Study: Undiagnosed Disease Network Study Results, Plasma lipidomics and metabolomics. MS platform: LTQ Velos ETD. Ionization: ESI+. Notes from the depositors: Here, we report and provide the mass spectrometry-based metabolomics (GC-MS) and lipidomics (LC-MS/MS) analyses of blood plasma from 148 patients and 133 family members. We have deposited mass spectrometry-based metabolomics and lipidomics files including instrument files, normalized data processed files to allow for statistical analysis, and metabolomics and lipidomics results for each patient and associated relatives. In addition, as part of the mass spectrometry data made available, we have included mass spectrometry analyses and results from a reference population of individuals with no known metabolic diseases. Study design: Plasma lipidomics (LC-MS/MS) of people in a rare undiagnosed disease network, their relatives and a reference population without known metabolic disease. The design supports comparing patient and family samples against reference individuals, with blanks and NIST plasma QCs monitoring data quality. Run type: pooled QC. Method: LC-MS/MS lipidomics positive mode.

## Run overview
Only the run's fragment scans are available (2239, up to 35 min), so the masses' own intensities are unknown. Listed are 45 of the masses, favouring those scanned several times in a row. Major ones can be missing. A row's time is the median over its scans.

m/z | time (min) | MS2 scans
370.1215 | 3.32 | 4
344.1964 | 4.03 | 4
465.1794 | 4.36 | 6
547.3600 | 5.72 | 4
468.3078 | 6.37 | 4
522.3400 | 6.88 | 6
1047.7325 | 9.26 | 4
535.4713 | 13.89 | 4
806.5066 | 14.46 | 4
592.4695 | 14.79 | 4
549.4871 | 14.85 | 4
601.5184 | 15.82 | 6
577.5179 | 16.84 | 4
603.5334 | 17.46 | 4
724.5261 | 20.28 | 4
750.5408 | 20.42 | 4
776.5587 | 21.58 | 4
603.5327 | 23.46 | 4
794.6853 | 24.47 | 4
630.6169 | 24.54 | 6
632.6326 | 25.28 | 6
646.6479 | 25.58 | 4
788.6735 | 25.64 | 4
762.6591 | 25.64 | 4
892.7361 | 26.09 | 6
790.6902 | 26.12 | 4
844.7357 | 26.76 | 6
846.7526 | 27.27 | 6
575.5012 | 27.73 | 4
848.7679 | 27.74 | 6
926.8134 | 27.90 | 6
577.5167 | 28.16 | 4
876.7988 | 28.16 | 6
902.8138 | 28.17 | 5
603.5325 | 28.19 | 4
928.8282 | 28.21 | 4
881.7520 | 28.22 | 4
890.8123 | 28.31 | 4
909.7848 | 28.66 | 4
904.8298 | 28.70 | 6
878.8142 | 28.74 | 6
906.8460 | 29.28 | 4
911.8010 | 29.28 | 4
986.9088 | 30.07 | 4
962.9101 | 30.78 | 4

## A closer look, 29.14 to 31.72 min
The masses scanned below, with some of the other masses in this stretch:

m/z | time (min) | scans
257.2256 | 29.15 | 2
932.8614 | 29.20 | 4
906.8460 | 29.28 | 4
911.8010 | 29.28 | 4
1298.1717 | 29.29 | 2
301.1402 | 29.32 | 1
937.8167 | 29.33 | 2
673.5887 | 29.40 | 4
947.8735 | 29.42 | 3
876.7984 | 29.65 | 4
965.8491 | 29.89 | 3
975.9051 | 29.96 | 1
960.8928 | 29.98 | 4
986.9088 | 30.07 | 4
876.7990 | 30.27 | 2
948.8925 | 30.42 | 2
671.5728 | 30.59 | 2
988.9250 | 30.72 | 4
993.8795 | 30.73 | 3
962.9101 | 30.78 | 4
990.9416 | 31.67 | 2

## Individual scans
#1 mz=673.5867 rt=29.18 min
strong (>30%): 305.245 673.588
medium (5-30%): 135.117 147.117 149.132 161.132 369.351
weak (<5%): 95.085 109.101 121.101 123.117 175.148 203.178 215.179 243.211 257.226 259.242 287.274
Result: C45H78NaO2+; most likely C45H78O2 as [M+Na]+. No structure assigned. Estimated probability 0.97.
Assigned peaks:
  109.101: C8H13+
  135.117: C10H15+
  147.117: C11H15+
  149.132: C11H17+
  161.132: C12H17+
  175.148: C13H19+
  305.245: C18H34NaO2+
  369.351: C27H45+
  673.588: C45H78NaO2+ (precursor)

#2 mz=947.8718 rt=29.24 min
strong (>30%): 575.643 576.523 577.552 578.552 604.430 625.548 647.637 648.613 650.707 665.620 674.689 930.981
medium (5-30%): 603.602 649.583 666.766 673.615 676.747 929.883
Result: Ion formula probably C59H115N2O6+. A better scan would help confirm this.

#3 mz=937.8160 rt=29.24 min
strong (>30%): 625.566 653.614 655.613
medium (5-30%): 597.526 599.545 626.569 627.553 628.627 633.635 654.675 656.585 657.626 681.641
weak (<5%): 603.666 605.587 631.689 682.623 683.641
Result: Ion formula probably C59H110NaO6+. A better scan would help confirm this.

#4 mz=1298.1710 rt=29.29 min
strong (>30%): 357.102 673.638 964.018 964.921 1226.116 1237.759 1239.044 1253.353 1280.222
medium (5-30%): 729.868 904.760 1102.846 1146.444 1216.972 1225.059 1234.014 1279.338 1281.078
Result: Ion formula probably C90H153O4+. This ion alone may not settle the call.

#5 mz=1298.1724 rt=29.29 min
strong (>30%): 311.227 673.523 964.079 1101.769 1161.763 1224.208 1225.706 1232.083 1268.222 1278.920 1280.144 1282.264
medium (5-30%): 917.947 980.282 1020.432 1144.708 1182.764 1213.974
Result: Ion formula probably C90H153O4+. This ion alone may not settle the call.

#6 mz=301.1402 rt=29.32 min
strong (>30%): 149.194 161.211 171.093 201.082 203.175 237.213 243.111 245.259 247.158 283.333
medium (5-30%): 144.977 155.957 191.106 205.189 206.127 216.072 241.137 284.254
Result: Ion formula probably C16H22NaO4+. A better scan would help confirm this. Much of the strong signal is not assigned to this ion.

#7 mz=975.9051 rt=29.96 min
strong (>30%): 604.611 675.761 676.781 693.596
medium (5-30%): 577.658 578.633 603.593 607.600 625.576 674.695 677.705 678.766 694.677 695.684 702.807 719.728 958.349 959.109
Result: Ion formula probably C61H119N2O6+. This ion alone may not settle the call.

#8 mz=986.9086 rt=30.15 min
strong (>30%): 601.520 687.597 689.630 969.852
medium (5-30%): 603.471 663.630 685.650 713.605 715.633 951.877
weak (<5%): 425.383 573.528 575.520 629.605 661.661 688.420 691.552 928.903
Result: The ion is C63H120NO6+. Estimated probability 0.99. Likely class: Glycerolipids.
Assigned peaks:
  601.520: C39H69O4+
  663.630: C43H83O4+
  685.650: C46H85O3+
  689.630: C44H83NO4+•
  951.877: C63H115O5+ (H2O + NH3 lost)

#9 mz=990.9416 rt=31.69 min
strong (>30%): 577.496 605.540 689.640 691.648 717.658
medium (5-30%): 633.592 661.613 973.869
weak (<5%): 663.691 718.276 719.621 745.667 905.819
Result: The ion is C63H124NO6+. Estimated probability 0.98. Likely class: Glycerolipids.
Assigned peaks:
  605.540: C38H71NO4+•
  661.613: C43H81O4+

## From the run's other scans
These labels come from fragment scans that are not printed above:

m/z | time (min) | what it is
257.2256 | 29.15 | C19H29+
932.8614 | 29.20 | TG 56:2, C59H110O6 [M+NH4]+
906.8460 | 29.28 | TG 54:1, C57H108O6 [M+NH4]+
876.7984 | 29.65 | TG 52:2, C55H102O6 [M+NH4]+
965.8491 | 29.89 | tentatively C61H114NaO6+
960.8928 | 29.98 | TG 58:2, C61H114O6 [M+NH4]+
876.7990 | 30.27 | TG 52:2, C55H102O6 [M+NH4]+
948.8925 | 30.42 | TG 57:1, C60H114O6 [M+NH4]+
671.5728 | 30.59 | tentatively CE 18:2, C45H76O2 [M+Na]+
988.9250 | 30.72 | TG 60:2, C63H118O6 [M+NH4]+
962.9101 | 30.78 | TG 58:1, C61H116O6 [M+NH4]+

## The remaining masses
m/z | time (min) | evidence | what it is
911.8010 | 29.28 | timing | probably [M+Na]+ of the molecule that gives 906.8460 (TG 54:1)
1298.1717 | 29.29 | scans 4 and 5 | tentatively C90H153O4+
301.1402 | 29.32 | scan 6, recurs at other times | tentatively C16H22NaO4+ (the spectrum may be mixed) (perhaps background, or a peak's tail)
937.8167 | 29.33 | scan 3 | tentatively C59H110NaO6+
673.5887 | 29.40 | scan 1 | probably C45H78O2 [M+Na]+
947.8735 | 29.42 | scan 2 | tentatively C59H115N2O6+
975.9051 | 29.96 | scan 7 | tentatively C61H119N2O6+
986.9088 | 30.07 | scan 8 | C63H120NO6+
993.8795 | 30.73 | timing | probably [M+Na]+ of the molecule that gives 988.9250 (TG 60:2)
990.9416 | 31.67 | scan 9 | C63H124NO6+

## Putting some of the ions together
- At 29.28 min, 2 masses probably come from one molecule, TG 54:1 (C57H108O6): 906.8460 [M+NH4]+ and 911.8010 [M+Na]+.
- At 30.72 min, 2 masses probably come from one molecule, TG 60:2 (C63H118O6): 988.9250 [M+NH4]+ and 993.8795 [M+Na]+.